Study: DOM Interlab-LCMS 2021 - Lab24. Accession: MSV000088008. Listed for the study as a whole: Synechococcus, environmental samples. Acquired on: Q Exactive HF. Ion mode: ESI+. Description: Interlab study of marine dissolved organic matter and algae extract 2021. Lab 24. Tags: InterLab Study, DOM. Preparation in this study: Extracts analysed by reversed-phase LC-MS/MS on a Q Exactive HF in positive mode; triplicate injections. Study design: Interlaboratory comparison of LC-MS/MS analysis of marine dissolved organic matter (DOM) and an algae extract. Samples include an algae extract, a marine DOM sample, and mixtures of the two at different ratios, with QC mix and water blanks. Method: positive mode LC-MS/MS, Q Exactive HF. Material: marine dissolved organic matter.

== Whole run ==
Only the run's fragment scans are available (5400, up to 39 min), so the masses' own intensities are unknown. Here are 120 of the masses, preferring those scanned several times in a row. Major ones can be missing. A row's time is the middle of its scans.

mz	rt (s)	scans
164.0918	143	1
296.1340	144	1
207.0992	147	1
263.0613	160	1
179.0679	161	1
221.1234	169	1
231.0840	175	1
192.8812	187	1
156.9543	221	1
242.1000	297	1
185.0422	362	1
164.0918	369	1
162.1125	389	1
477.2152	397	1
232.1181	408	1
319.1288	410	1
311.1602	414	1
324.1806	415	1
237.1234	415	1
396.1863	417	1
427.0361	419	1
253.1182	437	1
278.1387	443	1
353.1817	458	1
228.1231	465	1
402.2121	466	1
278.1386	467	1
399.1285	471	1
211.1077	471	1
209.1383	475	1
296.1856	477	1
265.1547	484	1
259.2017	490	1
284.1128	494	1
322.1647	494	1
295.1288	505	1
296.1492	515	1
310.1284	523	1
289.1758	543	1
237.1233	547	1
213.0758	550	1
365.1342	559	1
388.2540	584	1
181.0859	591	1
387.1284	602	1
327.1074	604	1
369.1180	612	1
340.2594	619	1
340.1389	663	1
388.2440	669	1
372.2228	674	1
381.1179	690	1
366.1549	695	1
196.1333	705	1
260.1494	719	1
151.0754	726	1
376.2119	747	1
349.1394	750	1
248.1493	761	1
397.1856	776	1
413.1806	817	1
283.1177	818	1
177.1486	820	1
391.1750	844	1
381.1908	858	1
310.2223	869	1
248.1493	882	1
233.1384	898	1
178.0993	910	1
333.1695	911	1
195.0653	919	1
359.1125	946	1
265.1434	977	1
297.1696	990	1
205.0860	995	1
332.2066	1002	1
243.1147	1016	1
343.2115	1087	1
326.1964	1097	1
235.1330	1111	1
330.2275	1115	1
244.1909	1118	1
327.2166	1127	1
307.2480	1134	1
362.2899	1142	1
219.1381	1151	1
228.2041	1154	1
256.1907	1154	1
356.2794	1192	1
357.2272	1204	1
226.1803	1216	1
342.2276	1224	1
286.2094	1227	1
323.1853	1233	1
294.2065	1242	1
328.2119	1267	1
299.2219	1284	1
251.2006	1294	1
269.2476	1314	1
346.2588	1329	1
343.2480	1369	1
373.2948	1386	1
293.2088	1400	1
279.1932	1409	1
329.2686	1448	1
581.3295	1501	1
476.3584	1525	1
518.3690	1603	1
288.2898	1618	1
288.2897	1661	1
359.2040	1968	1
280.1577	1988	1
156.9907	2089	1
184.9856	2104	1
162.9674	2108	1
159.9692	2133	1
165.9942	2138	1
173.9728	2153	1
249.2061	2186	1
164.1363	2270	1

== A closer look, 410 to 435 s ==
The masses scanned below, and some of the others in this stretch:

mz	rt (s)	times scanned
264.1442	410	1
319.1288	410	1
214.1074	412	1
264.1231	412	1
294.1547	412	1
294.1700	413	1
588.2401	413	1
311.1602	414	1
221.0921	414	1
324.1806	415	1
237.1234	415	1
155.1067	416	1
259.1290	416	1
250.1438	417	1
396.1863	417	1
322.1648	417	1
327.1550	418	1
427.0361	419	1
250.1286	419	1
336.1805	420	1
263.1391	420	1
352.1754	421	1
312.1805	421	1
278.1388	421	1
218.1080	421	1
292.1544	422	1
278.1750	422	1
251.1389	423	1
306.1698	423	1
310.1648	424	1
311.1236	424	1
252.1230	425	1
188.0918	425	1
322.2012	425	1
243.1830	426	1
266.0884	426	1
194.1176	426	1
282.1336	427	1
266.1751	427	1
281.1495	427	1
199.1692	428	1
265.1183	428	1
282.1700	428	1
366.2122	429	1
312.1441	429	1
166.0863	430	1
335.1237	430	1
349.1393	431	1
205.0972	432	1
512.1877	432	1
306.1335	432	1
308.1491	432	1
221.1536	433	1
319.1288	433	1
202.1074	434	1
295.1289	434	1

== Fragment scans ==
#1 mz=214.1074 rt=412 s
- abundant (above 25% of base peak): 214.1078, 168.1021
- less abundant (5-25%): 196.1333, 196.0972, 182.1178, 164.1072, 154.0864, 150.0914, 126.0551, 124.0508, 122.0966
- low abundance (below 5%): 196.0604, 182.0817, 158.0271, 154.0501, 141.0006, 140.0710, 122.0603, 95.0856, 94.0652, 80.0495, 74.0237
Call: Tentatively kainic acid, C=C(C)C1CNC(C(=O)O)C1CC(=O)O (C10H15NO4, [M+H]+). Estimated probability 0.60.
Fragment ions:
  74.0237 C2H4NO2+
  80.0495 C5H6N+
  94.0652 C6H8N+
  95.0856 C7H11+
  122.0603 C7H8NO+
  122.0966 C8H12N+
  126.0551 C6H8NO2+
  140.0710 C7H10NO2+
  150.0914 C9H12NO+
  154.0501 C7H8NO3+
  154.0864 C8H12NO2+
  168.1021 C9H14NO2+
  182.0817 C9H12NO3+
  196.0972 C10H14NO3+
  214.1078 precursor
Ranked candidates for C10H15NO4 [M+H]+:
  kainic acid, C=C(C)C1CNC(C(=O)O)C1CC(=O)O: 60%
  CC1(C)OC(=O)CC2C(C(=O)O)NCC21: 7%
  O=C(O)CC1C(C(=O)O)NCC1C1CC1: 5%
  none of these: 28%

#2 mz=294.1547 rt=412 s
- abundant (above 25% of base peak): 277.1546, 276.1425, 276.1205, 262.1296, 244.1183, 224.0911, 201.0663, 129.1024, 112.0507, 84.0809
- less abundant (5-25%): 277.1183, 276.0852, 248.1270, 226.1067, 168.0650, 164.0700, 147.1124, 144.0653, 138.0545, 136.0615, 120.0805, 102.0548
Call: Best ion formula, uncertain: C12H24NO7+. Estimated probability 0.57.
Fragment ions:
  84.0809 C5H10N+
  102.0548 C4H8NO2+
  120.0805 C8H10N+
  136.0615 C4H10NO4+
  138.0545 C7H8NO2+
  144.0653 C6H10NO3+
  164.0700 C9H10NO2+
  224.0911 C11H14NO4+
  226.1067 C11H16NO4+
  244.1183 C11H18NO5+
  262.1296 C11H20NO6+
Ranked candidates for C12H23NO7 [M+H]+:
  COC1OC(CO)C(O)C(O)C1CC1NCC(O)C1O: 38%
  COC1OC(C)C(NC(=O)C(O)CCO)C(O)C1OC: 4%
  none of these: 58%

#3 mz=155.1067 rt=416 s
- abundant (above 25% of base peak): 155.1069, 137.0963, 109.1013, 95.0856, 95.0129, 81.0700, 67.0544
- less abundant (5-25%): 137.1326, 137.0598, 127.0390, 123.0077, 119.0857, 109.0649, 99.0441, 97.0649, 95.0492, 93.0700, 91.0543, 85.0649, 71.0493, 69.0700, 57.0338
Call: C9H15O2+; most likely C9H14O2 as [M+H]+. No structure assigned. Estimated probability 0.81.
Fragment ions:
  57.0338 C3H5O+
  67.0544 C5H7+
  69.0700 C5H9+
  71.0493 C4H7O+
  81.0700 C6H9+
  85.0649 C5H9O+
  91.0543 C7H7+
  93.0700 C7H9+
  95.0492 C6H7O+
  95.0856 C7H11+
  97.0649 C6H9O+
  99.0441 C5H7O2+
  109.0649 C7H9O+
  109.1013 C8H13+
  119.0857 C9H11+
  137.0963 C9H13O+
  155.1069 precursor
Ranked candidates for C9H14O2 [M+H]+:
  5-pent-1-enyloxolan-2-one, CCCC=CC1CCC(=O)O1: 18%
  none of these: 82%

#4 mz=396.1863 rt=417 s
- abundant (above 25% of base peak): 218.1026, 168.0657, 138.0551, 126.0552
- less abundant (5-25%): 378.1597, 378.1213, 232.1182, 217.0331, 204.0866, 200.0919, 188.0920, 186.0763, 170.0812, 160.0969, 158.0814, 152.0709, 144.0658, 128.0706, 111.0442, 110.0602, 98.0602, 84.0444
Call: [M+H]+ of C16H29NO10; a weak lead is COC1OC(C)C(OC2OC(CO)C(O)C(OC)C2NC(C)=O)C(O)C1O or something close to it. Estimated probability 0.50.
Fragment ions:
  84.0444 C4H6NO+
  98.0602 C5H8NO+
  110.0602 C6H8NO+
  111.0442 C6H7O2+
  126.0552 C6H8NO2+
  128.0706 C6H10NO2+
  138.0551 C7H8NO2+
  144.0658 C6H10NO3+
  152.0709 C8H10NO2+
  158.0814 C7H12NO3+
  160.0969 C7H14NO3+
  168.0657 C8H10NO3+
  170.0812 C8H12NO3+
  186.0763 C8H12NO4+
  188.0920 C8H14NO4+
  200.0919 C9H14NO4+
  204.0866 C8H14NO5+
  218.1026 C9H16NO5+
  232.1182 C10H18NO5+

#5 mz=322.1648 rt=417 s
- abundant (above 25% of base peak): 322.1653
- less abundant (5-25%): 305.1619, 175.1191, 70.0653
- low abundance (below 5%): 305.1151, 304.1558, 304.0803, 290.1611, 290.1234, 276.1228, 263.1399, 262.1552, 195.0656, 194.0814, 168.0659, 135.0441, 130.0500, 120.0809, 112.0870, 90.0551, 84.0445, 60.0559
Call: Best ion formula, uncertain: C17H24NO5+. Estimated probability 0.56.
Fragment ions:
  70.0653 C4H8N+
  84.0445 C4H6NO+
  90.0551 C3H8NO2+
  120.0809 C8H10N+
  130.0500 C5H8NO3+
  135.0441 C8H7O2+
  168.0659 C8H10NO3+
  194.0814 C10H12NO3+
  195.0656 C10H11O4+
  276.1228 C15H18NO4+
  305.1619 C17H23NO4+•
  322.1653 precursor

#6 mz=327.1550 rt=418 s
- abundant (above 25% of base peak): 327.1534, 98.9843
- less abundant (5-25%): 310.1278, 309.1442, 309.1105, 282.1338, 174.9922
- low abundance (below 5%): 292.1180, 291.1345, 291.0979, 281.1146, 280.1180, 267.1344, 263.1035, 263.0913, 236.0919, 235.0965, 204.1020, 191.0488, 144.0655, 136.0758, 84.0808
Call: Ion formula C15H23N2O6+; adduct and structure open. This ion alone may not settle the call.

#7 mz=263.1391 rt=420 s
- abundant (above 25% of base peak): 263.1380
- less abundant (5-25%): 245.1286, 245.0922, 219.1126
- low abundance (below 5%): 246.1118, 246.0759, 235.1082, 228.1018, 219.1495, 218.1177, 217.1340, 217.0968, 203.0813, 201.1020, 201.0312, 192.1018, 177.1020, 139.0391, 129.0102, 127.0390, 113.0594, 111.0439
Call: C14H19N2O3+; most likely C14H18N2O3 as [M+H]+. No structure assigned. Estimated probability 0.76.
Fragment ions:
  111.0439 C6H7O2+
  113.0594 C6H9O2+
  127.0390 C6H7O3+
  139.0391 C7H7O3+
  177.1020 C10H13N2O+
  192.1018 C11H14NO2+
  201.1020 C12H13N2O+
  203.0813 C11H11N2O2+
  217.0968 C12H13N2O2+
  217.1340 C13H17N2O+
  218.1177 C13H16NO2+
  219.1126 C12H15N2O2+
  219.1495 C13H19N2O+
  228.1018 C14H14NO2+
  235.1082 C12H15N2O3+
  245.1286 C14H17N2O2+
  246.1118 C14H16NO3+
  263.1380 precursor

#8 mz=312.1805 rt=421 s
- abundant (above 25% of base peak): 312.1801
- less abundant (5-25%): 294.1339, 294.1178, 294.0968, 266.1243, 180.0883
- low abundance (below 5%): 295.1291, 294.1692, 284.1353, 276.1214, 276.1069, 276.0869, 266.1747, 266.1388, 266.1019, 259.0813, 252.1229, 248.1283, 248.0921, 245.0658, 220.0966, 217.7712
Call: Best ion formula, uncertain: C16H26NO5+.

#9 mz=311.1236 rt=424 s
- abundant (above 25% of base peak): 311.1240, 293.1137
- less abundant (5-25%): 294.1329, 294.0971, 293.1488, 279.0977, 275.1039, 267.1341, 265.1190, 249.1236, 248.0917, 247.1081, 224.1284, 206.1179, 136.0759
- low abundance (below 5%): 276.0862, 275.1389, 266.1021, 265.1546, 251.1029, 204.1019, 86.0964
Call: C14H19N2O6+; most likely C14H18N2O6 as [M+H]+. No structure assigned. Estimated probability 0.74.
Fragment ions:
  86.0964 C5H12N+
  136.0759 C8H10NO+
  204.1019 C12H14NO2+
  206.1179 C12H16NO2+
  224.1284 C12H18NO3+
  247.1081 C13H15N2O3+
  248.0917 C13H14NO4+
  249.1236 C13H17N2O3+
  251.1029 C12H15N2O4+
  265.1190 C13H17N2O4+
  266.1021 C13H16NO5+
  267.1341 C13H19N2O4+
  276.0862 C14H14NO5+
  279.0977 C13H15N2O5+
  293.1137 C14H17N2O5+
  294.0971 C14H16NO6+
  311.1240 precursor

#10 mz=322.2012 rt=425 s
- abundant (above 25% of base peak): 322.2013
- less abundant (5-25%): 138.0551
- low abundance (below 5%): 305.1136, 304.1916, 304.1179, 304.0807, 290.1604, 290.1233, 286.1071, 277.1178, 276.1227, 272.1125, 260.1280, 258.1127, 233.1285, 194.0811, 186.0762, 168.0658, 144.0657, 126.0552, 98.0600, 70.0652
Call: Best ion formula, uncertain: C18H28NO4+. Estimated probability 0.52.
Fragment ions:
  70.0652 C4H8N+
  98.0600 C5H8NO+
  126.0552 C6H8NO2+
  138.0551 C7H8NO2+
  144.0657 C6H10NO3+
  168.0658 C8H10NO3+
  186.0762 C8H12NO4+
  194.0811 C10H12NO3+
  260.1280 C15H18NO3+
  304.1916 C18H26NO3+
  322.2013 precursor

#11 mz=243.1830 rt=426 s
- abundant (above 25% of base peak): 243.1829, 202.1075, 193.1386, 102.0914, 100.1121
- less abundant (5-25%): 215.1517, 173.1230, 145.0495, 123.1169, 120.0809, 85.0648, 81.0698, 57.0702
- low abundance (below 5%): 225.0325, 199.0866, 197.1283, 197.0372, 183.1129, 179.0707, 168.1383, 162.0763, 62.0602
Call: Mass differences fit C2H4 to 215.1517. Fragments with one fitting formula: 123.1169 C9H15+, 120.0809 C8H10N+, 102.0914 C5H12NO+, 100.1121 C6H14N+, 81.0698 C6H9+, 57.0702 C4H9+.

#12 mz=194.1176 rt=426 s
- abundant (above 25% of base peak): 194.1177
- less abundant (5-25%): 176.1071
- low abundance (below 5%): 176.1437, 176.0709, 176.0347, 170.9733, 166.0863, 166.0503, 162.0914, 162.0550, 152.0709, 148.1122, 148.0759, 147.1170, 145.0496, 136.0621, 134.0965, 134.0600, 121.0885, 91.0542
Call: C11H16NO2+; most likely C11H15NO2 as [M+H]+. No structure assigned. Estimated probability 0.86.
Fragment ions:
  91.0542 C7H7+
  121.0885 C8H11N+•
  134.0600 C8H8NO+
  134.0965 C9H12N+
  148.0759 C9H10NO+
  148.1122 C10H14N+
  152.0709 C8H10NO2+
  162.0914 C10H12NO+
  166.0863 C9H12NO2+
  176.1071 C11H14NO+
  194.1177 precursor

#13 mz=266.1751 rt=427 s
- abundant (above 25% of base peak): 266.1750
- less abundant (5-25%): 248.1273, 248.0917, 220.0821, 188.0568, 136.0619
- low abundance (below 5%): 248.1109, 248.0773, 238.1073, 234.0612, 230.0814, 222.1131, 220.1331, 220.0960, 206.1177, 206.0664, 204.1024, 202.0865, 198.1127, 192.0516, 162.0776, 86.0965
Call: Best ion formula, uncertain: C15H24NO3+. This scan alone may not settle the call.

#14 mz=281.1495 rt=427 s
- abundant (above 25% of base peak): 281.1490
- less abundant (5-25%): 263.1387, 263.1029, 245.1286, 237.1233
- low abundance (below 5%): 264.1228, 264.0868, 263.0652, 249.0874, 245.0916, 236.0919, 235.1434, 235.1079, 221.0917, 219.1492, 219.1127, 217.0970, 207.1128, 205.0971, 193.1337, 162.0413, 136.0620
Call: Ion formula C14H21N2O4+; adduct and structure open. This scan alone may not settle the call. Estimated probability 0.93.
Fragment ions:
  193.1337 C11H17N2O+
  205.0971 C11H13N2O2+
  207.1128 C11H15N2O2+
  217.0970 C12H13N2O2+
  219.1127 C12H15N2O2+
  219.1492 C13H19N2O+
  221.0917 C11H13N2O3+
  235.1079 C12H15N2O3+
  235.1434 C13H19N2O2+
  236.0919 C12H14NO4+
  237.1233 C12H17N2O3+
  245.1286 C14H17N2O2+
  263.1387 C14H19N2O3+
  264.1228 C14H18NO4+
  281.1490 precursor

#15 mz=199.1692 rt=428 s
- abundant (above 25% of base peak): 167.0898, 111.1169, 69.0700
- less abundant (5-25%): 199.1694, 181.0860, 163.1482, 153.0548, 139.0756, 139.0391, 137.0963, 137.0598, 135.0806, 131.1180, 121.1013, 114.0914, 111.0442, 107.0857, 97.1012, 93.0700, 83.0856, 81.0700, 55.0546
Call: C12H23O2+; most likely C12H22O2 as [M+H]+. No structure assigned. Estimated probability 0.78.
Fragment ions:
  55.0546 C4H7+
  69.0700 C5H9+
  81.0700 C6H9+
  83.0856 C6H11+
  93.0700 C7H9+
  97.1012 C7H13+
  107.0857 C8H11+
  111.1169 C8H15+
  121.1013 C9H13+
  137.0963 C9H13O+
  163.1482 C12H19+
  199.1694 precursor

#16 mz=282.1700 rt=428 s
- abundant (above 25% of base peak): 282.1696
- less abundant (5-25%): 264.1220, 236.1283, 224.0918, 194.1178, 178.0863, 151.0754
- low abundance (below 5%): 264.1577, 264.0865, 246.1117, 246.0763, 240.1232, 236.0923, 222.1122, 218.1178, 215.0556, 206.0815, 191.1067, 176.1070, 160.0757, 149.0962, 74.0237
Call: C15H24NO4+; most likely C15H23NO4 as [M+H]+. No structure assigned. Estimated probability 0.87.
Fragment ions:
  74.0237 C2H4NO2+
  149.0962 C10H13O+
  151.0754 C9H11O2+
  176.1070 C11H14NO+
  178.0863 C10H12NO2+
  191.1067 C12H15O2+
  194.1178 C11H16NO2+
  218.1178 C13H16NO2+
  222.1122 C12H16NO3+
  224.0918 C11H14NO4+
  236.1283 C13H18NO3+
  240.1232 C12H18NO4+
  282.1696 precursor

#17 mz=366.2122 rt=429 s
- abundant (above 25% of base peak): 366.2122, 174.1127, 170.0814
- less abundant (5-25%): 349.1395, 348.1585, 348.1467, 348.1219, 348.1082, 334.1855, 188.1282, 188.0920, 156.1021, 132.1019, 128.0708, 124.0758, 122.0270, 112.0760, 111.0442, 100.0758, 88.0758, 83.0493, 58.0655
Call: C16H32NO8+; most likely C16H31NO8 as [M+H]+. No structure assigned. Estimated probability 0.81.
Fragment ions:
  58.0655 C3H8N+
  83.0493 C5H7O+
  88.0758 C4H10NO+
  100.0758 C5H10NO+
  111.0442 C6H7O2+
  112.0760 C6H10NO+
  124.0758 C7H10NO+
  128.0708 C6H10NO2+
  132.1019 C6H14NO2+
  156.1021 C8H14NO2+
  170.0814 C8H12NO3+
  174.1127 C8H16NO3+
  188.0920 C8H14NO4+
  188.1282 C9H18NO3+
  334.1855 C15H28NO7+
  366.2122 precursor

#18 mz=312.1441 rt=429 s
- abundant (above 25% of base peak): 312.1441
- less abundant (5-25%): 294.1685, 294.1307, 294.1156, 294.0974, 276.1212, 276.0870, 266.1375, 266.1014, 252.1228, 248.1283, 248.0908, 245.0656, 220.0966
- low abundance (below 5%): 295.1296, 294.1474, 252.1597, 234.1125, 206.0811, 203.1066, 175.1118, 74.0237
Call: Best ion formula, uncertain: C15H22NO6+. The call may need more than this one scan.

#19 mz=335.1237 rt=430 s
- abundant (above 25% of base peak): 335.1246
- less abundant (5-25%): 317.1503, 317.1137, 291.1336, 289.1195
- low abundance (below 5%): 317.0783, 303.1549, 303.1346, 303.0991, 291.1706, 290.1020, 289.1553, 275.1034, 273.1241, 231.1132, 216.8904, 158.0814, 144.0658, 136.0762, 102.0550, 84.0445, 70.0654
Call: C16H19N2O6+; most likely C16H18N2O6 as [M+H]+. No structure assigned. Estimated probability 0.82.
Fragment ions:
  70.0654 C4H8N+
  84.0445 C4H6NO+
  102.0550 C4H8NO2+
  136.0762 C8H10NO+
  144.0658 C6H10NO3+
  158.0814 C7H12NO3+
  231.1132 C13H15N2O2+
  273.1241 C15H17N2O3+
  275.1034 C14H15N2O4+
  289.1195 C15H17N2O4+
  290.1020 C15H16NO5+
  291.1336 C15H19N2O4+
  317.1137 C16H17N2O5+
  335.1246 precursor

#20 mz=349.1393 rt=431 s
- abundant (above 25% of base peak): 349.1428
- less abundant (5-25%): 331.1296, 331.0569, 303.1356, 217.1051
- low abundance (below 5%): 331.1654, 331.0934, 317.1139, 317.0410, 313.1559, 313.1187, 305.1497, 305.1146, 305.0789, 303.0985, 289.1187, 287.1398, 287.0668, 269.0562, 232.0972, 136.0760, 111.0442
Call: Mass differences fit H2O to 331.1296, CH4O to 317.1139, CO2 to 305.1497, C2H6O to 303.0985. Fragments with one fitting formula: 136.0760 C8H10NO+, 111.0442 C6H7O2+.

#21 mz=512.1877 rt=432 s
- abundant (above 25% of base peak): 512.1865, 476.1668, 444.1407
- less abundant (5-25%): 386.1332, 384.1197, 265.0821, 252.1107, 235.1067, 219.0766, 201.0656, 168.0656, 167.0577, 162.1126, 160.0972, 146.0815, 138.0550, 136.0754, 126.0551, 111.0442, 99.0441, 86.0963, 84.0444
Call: Ranked ion formulas (unconfirmed): C22H30N3O11+, score 0.19. Mass differences fit 2 H2O to 476.1668. Fragments with one fitting formula: 168.0656 C8H10NO3+, 162.1126 C7H16NO3+, 160.0972 C7H14NO3+, 146.0815 C6H12NO3+, 138.0550 C7H8NO2+, 136.0754 C8H10NO+, 126.0551 C6H8NO2+, 111.0442 C6H7O2+, 99.0441 C5H7O2+, 86.0963 C5H12N+, 84.0444 C4H6NO+.

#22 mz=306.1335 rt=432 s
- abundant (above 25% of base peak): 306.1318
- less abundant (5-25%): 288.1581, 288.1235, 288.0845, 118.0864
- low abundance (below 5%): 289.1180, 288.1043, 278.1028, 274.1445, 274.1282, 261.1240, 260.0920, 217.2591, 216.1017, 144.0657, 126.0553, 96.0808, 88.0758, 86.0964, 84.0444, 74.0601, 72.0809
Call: Mass differences fit H2O to 288.1235, C2H4 to 278.1028, C2H6O to 260.0920. Fragments with one fitting formula: 144.0657 C6H10NO3+, 126.0553 C6H8NO2+, 118.0864 C5H12NO2+, 96.0808 C6H10N+, 88.0758 C4H10NO+, 86.0964 C5H12N+, 84.0444 C4H6NO+, 74.0601 C3H8NO+, 72.0809 C4H10N+. Commonly read as 86.0964 (leucine or isoleucine immonium), 84.0444 (glutamate or glutamine fragment), though other structures fit.

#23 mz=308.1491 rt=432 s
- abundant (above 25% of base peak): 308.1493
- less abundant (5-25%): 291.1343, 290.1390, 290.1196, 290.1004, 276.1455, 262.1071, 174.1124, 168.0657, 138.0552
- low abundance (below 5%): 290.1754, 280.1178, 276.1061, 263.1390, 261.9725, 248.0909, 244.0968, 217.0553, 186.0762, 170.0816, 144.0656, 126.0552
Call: Best ion formula, uncertain: C16H22NO5+. This ion alone may not settle the call. Estimated probability 0.54.
Fragment ions:
  126.0552 C6H8NO2+
  138.0552 C7H8NO2+
  144.0656 C6H10NO3+
  168.0657 C8H10NO3+
  170.0816 C8H12NO3+
  174.1124 C8H16NO3+
  186.0762 C8H12NO4+
  244.0968 C14H14NO3+
  262.1071 C14H16NO4+
  280.1178 C14H18NO5+
  290.1390 C16H20NO4+
  308.1493 precursor

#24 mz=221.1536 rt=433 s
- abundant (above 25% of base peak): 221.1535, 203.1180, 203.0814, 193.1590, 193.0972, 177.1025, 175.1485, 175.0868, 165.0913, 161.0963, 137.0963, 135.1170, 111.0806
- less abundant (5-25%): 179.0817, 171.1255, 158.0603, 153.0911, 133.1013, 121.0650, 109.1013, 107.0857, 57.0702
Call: Ion formula C14H21O2+; adduct and structure open. Estimated probability 1.00.
Fragment ions:
  57.0702 C4H9+
  107.0857 C8H11+
  109.1013 C8H13+
  111.0806 C7H11O+
  121.0650 C8H9O+
  133.1013 C10H13+
  135.1170 C10H15+
  137.0963 C9H13O+
  153.0911 C9H13O2+
  161.0963 C11H13O+
  165.0913 C10H13O2+
  175.1485 C13H19+
  193.1590 C13H21O+
  221.1535 precursor
Ranked candidates for C14H20O2 [M+H]+:
  2,6-Di-tert-butyl-1,4-benzoquinone, CC(C)(C)C1=CC(=O)C=C(C(C)(C)C)C1=O: 8%
  3,5-Di-tert-butyl-o-benzoquinone, CC(C)(C)C1=CC(=O)C(=O)C(C(C)(C)C)=C1: 4%
  CC(C)(C)C1=CC(=O)C(C(C)(C)C)=CC1=O: 4%
  none of these: 84%

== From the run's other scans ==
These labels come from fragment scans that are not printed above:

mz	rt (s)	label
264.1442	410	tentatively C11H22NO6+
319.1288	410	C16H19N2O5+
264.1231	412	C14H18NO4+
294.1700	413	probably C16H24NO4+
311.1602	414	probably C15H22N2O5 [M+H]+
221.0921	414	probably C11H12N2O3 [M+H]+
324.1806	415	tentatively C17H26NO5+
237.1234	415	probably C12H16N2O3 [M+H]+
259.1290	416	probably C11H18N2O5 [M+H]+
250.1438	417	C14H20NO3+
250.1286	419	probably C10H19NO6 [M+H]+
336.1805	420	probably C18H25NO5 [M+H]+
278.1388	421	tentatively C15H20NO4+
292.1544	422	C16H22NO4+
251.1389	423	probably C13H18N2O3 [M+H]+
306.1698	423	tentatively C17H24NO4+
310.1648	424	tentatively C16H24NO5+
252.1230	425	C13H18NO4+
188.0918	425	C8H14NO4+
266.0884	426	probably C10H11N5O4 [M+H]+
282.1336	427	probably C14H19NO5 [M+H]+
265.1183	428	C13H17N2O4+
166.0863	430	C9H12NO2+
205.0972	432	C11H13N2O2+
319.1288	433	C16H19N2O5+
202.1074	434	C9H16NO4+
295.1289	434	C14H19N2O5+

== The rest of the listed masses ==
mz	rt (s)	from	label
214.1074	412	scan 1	tentatively kainic acid, C10H15NO4 [M+H]+
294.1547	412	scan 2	tentatively C12H24NO7+
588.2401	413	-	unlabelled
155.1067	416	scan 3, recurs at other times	probably C9H14O2 [M+H]+ (perhaps background, or a peak's tail)
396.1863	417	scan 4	tentatively COC1OC(C)C(OC2OC(CO)C(O)C(OC)C2NC(C)=O)C(O)C1O or an isomer, C16H29NO10 [M+H]+
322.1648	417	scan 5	tentatively C17H24NO5+
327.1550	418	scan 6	probably C15H23N2O6+
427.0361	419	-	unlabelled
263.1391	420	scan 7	probably C14H18N2O3 [M+H]+
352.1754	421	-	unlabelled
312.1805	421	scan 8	tentatively C16H26NO5+
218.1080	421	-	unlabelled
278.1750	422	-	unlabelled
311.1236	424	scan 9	probably C14H18N2O6 [M+H]+
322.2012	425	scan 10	tentatively C18H28NO4+
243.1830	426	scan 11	unlabelled
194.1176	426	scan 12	probably C11H15NO2 [M+H]+
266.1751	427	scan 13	tentatively C15H24NO3+
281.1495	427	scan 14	probably C14H21N2O4+
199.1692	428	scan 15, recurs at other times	probably C12H22O2 [M+H]+ (perhaps background, or a peak's tail)
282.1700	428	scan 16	probably C15H23NO4 [M+H]+
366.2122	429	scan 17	probably C16H31NO8 [M+H]+
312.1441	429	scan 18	tentatively C15H22NO6+
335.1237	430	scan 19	probably C16H18N2O6 [M+H]+
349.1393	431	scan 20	unlabelled
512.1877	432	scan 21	unlabelled
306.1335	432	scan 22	unlabelled
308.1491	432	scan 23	tentatively C16H22NO5+
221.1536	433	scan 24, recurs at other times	C14H21O2+ (perhaps background, or a peak's tail)